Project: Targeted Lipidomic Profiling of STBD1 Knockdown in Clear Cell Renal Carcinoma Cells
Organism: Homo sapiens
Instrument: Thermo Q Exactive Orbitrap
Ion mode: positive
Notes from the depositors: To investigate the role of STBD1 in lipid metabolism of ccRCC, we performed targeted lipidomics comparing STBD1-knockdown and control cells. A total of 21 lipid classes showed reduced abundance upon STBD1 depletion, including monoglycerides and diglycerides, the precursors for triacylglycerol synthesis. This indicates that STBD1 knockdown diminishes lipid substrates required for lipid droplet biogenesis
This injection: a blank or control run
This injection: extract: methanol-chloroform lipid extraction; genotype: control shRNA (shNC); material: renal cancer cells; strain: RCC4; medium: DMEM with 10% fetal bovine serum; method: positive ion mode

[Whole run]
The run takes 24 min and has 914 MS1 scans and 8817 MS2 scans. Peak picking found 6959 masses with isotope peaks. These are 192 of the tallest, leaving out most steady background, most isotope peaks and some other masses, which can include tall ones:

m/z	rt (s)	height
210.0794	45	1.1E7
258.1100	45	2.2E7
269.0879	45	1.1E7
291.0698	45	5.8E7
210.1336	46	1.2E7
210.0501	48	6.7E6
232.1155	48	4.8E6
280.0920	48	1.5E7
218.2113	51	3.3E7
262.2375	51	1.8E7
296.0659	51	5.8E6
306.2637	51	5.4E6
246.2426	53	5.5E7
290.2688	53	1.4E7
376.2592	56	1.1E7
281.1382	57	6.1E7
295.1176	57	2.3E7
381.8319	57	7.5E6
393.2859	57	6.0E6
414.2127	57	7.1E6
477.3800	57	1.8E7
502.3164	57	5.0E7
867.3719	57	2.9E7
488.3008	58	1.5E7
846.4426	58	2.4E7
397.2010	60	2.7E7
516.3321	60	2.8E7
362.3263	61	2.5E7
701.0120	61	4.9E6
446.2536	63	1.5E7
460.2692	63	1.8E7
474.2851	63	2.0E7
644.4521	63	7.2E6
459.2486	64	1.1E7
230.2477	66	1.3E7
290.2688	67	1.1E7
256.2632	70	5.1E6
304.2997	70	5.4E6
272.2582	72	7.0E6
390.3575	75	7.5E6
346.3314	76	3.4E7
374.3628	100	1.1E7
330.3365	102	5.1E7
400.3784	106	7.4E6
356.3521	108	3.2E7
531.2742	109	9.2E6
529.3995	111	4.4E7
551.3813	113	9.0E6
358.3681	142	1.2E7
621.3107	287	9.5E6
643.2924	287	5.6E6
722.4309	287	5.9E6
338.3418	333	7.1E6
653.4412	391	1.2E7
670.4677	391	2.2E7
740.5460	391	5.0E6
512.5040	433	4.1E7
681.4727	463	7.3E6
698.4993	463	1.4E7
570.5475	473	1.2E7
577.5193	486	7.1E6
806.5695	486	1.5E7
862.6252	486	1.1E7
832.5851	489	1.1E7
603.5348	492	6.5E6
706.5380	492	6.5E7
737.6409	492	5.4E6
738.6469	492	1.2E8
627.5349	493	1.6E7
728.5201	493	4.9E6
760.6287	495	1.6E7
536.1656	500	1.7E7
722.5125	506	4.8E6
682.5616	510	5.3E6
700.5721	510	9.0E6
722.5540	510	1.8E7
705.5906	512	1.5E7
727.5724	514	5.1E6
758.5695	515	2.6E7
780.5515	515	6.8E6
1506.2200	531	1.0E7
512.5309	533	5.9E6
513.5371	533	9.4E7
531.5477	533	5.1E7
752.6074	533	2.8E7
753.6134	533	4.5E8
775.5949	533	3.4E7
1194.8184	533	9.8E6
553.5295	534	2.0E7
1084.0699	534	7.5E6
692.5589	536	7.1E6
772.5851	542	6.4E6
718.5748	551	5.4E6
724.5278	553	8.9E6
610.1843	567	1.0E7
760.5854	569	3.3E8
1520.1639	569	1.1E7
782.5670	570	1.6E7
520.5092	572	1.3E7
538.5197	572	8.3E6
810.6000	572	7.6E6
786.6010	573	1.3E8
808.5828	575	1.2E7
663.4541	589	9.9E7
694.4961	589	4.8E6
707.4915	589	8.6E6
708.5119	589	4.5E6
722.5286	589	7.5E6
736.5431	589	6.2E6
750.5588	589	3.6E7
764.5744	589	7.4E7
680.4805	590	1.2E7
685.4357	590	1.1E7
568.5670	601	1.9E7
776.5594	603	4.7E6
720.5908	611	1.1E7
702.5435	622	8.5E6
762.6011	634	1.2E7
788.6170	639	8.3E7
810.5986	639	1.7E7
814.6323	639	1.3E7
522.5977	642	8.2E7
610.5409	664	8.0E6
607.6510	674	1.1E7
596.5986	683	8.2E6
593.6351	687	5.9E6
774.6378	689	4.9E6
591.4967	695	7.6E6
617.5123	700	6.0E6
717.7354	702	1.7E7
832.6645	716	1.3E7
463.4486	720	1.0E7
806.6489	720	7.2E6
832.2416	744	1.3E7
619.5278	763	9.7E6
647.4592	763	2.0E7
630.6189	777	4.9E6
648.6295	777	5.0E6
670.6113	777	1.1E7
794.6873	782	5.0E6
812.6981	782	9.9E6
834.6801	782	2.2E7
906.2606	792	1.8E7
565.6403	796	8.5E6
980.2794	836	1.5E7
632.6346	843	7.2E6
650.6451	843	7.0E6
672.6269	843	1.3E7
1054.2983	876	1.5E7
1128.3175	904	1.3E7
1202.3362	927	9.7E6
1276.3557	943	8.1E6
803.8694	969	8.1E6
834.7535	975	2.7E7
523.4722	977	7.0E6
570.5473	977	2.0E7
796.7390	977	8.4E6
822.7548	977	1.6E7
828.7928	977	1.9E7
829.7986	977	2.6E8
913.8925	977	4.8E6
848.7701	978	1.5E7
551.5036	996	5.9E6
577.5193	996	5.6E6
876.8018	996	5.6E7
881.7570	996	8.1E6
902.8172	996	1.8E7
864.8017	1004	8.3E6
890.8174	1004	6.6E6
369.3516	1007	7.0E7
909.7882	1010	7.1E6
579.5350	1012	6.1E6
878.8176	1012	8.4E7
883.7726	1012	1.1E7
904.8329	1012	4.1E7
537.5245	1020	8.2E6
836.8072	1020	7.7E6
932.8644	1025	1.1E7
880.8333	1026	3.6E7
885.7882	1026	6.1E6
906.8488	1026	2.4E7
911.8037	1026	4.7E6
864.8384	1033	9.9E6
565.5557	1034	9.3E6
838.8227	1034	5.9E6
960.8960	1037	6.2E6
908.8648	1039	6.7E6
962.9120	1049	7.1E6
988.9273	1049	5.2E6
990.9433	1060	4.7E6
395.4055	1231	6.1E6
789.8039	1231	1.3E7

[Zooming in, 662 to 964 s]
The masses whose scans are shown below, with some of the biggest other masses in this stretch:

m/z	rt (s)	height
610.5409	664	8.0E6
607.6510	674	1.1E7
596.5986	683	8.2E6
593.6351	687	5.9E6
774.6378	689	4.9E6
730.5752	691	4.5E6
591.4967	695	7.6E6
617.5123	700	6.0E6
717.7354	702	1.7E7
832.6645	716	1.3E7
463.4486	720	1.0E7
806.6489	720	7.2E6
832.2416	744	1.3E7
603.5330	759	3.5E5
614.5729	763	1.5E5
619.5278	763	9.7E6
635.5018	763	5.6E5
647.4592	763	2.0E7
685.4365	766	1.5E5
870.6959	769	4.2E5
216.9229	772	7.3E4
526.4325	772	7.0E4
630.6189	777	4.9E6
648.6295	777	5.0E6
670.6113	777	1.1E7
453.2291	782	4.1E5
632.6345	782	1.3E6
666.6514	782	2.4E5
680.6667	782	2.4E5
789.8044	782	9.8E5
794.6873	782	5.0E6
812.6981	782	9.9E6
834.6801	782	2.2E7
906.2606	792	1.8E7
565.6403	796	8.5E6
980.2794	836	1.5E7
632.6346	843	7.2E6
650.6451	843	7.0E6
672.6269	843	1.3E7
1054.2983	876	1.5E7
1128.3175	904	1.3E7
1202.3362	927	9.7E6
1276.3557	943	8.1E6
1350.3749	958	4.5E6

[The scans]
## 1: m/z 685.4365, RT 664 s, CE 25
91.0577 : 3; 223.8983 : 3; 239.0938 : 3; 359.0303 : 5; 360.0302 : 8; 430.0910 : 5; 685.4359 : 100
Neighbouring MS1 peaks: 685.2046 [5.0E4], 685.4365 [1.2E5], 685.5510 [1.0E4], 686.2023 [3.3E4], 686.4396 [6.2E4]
Ion formula C42H63NaO4P+; adduct and structure open. Another ion of the same compound would help confirm this.

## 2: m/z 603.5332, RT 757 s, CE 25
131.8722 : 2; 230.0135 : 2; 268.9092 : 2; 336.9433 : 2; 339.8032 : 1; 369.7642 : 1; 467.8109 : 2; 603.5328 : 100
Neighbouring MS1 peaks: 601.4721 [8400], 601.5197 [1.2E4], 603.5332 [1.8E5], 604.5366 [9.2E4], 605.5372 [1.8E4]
Reads as inorganic or metal-containing ion.

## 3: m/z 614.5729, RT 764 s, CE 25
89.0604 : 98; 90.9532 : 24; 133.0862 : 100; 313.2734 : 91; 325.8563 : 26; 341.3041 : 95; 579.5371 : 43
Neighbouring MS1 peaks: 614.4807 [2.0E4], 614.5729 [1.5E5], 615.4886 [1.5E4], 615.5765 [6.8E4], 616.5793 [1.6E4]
Tentative composition C37H76NO5+.
Fragment ions: 579.5371 = C37H71O4+ (H2O + NH3 lost)

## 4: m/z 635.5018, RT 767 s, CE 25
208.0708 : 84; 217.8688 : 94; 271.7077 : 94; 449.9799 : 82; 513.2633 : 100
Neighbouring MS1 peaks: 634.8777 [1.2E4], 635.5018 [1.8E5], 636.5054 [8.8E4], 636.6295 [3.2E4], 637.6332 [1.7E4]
Comes out with scan 3, and together they fit one molecule, C37H72O5, as [M+NH4]+ there and [M+K]+ here. So this ion is probably C37H72KO5+.

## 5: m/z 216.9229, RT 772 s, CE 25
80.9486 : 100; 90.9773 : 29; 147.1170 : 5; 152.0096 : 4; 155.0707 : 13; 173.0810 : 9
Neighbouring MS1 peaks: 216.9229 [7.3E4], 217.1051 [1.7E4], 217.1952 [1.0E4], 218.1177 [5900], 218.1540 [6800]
Probably not a sample metabolite as such: salt cluster ion, C2H2O4ClNa4+.

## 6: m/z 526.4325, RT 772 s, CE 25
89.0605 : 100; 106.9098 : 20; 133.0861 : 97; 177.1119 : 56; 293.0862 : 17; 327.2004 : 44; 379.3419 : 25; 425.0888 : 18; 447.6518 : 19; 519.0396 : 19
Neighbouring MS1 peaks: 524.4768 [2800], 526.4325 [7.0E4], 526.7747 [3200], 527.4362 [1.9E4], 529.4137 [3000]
Tentative composition C27H60NO8+. The call may need more than this one scan.

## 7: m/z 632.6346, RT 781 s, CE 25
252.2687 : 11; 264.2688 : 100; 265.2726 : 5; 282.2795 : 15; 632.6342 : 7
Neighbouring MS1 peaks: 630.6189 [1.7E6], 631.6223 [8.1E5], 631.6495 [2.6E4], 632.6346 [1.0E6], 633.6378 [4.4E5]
Ion formula C42H82NO2+; adduct and structure open.

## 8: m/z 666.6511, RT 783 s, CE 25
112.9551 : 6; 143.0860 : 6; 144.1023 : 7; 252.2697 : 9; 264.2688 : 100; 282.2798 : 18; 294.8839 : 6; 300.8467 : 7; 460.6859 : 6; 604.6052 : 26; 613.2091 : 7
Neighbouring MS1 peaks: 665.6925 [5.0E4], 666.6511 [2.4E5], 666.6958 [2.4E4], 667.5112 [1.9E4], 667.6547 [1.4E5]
Fragments with one fitting formula: 144.1023 C7H14NO2+, 143.0860 C11H11+.

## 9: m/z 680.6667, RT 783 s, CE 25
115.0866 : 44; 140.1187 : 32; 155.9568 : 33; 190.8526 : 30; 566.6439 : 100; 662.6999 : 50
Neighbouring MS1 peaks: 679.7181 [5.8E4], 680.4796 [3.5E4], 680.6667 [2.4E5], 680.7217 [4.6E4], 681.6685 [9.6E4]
Reads as inorganic or metal-containing ion.

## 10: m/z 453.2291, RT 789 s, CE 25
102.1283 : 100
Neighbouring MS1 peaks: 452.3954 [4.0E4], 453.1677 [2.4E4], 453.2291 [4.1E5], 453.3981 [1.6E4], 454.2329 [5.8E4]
Ranked ion formulas (unconfirmed): C28H29N4O2+ 0.45. Fragments with one fitting formula: 102.1283 C6H16N+.

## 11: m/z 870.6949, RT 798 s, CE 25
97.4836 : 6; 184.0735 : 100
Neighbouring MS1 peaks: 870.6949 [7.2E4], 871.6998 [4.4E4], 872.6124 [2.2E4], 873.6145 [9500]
Likely formula C50H96NO8P ([M+H]+, ion C50H97NO8P+). Likely class: Glycerophospholipids.
Fragment ions: 184.0735 = C5H15NO4P+

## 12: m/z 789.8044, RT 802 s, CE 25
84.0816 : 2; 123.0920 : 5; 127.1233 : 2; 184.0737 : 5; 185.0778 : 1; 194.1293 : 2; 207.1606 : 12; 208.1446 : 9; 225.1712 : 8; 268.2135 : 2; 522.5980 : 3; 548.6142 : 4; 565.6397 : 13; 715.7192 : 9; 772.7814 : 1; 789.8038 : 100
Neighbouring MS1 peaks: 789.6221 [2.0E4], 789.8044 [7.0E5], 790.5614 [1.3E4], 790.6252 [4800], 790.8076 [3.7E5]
Fragments with one fitting formula: 127.1233 C7H15N2+, 123.0920 C7H11N2+, 84.0816 C5H10N+. Commonly read as 84.0816 (lysine or pipecolate immonium), though other structures fit.

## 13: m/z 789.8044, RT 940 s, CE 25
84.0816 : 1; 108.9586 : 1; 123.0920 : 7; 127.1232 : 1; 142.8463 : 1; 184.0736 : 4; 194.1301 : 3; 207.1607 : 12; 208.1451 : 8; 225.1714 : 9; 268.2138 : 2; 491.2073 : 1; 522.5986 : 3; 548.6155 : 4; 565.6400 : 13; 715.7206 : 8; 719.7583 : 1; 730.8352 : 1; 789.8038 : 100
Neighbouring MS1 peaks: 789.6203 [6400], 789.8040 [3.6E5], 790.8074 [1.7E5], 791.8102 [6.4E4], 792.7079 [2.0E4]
Fragments with one fitting formula: 127.1232 C7H15N2+, 123.0920 C7H11N2+, 84.0816 C5H10N+.

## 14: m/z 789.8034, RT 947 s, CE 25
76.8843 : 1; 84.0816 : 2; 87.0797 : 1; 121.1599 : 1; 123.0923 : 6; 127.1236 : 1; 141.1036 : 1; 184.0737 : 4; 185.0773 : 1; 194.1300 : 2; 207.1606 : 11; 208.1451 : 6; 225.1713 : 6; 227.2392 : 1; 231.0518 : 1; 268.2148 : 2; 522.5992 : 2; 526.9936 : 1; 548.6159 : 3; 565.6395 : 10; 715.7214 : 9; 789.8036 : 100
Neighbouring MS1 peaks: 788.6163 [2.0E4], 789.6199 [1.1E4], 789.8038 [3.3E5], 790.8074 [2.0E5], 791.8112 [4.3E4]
Fragments with one fitting formula: 127.1236 C7H15N2+, 123.0923 C7H11N2+, 84.0816 C5H10N+.

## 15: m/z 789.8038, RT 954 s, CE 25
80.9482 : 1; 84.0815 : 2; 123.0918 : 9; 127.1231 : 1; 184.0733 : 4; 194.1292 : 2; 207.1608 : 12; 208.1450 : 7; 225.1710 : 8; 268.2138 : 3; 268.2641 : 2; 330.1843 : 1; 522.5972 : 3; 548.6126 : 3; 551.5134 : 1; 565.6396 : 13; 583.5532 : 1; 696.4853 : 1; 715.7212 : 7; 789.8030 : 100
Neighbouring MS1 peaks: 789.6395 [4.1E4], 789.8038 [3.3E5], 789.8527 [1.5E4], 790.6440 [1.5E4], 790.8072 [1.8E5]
Fragments with one fitting formula: 127.1231 C7H15N2+, 123.0918 C7H11N2+, 84.0815 C5H10N+. Commonly read as 84.0815 (lysine or pipecolate immonium), though other structures fit.

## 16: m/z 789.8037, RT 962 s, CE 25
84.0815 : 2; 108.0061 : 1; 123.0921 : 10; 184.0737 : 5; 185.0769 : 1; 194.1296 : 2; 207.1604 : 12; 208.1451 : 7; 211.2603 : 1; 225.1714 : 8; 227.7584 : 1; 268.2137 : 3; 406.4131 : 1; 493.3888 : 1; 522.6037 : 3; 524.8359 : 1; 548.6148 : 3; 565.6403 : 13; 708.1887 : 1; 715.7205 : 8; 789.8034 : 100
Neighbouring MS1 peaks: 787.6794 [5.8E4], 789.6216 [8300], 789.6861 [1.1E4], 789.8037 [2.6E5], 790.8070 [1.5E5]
Fragments with one fitting formula: 123.0921 C7H11N2+, 84.0815 C5H10N+.

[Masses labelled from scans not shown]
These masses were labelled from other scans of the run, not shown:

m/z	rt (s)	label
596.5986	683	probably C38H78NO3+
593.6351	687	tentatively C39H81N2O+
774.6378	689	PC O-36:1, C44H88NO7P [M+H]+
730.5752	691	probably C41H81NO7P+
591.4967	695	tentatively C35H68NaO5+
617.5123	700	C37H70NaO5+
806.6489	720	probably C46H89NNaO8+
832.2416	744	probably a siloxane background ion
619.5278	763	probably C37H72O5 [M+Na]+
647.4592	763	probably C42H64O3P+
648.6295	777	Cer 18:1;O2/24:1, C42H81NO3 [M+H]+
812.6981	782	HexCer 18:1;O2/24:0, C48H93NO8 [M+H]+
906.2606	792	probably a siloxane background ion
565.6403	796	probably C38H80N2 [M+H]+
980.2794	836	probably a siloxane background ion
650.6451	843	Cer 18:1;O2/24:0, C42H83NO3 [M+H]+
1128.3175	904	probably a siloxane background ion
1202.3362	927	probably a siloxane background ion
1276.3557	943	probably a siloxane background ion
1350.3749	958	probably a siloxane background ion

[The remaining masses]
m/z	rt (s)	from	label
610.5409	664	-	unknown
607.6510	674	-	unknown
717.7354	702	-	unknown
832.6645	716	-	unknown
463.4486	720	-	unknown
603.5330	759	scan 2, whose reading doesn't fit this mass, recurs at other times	unknown (perhaps background, or a peak's tail)
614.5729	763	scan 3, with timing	probably [M+NH4]+ of the molecule that gives 619.5278 (C37H72O5)
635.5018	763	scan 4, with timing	probably [M+K]+ of the molecule that gives 619.5278 (C37H72O5)
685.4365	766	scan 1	probably C42H63NaO4P+
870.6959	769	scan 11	probably C50H96NO8P [M+H]+
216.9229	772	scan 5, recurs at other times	probably a salt cluster ion (perhaps background, or a peak's tail)
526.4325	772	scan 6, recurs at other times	tentatively C27H60NO8+ (perhaps background, or a peak's tail)
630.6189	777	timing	probably [M+H-H2O]+ of the molecule that gives 648.6295 (Cer 18:1;O2/24:1)
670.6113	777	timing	probably [M+Na]+ of the molecule that gives 648.6295 (Cer 18:1;O2/24:1)
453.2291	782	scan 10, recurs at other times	unknown (perhaps background, or a peak's tail)
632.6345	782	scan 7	probably C42H82NO2+
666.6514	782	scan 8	unknown
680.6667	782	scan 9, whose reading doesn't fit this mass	unknown
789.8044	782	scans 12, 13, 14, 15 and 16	unknown
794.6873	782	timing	probably [M+H-H2O]+ of the molecule that gives 812.6981 (HexCer 18:1;O2/24:0)
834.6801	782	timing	probably [M+Na]+ of the molecule that gives 812.6981 (HexCer 18:1;O2/24:0)
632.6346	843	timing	probably [M+H-H2O]+ of the molecule that gives 650.6451 (Cer 18:1;O2/24:0)
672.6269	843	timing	probably [M+Na]+ of the molecule that gives 650.6451 (Cer 18:1;O2/24:0)
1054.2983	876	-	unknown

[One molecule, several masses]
- At 763 s, 3 masses probably come from one molecule, C37H72O5: 619.5278 [M+Na]+, 614.5729 [M+NH4]+ and 635.5018 [M+K]+.
- At 777 s, 3 masses probably come from one molecule, Cer 18:1;O2/24:1 (C42H81NO3): 648.6295 [M+H]+, 670.6113 [M+Na]+ and 630.6189 [M+H-H2O]+.
- At 782 s, 3 masses probably come from one molecule, HexCer 18:1;O2/24:0 (C48H93NO8): 812.6981 [M+H]+, 834.6801 [M+Na]+ and 794.6873 [M+H-H2O]+.
- At 843 s, 3 masses probably come from one molecule, Cer 18:1;O2/24:0 (C42H83NO3): 650.6451 [M+H]+, 672.6269 [M+Na]+ and 632.6346 [M+H-H2O]+.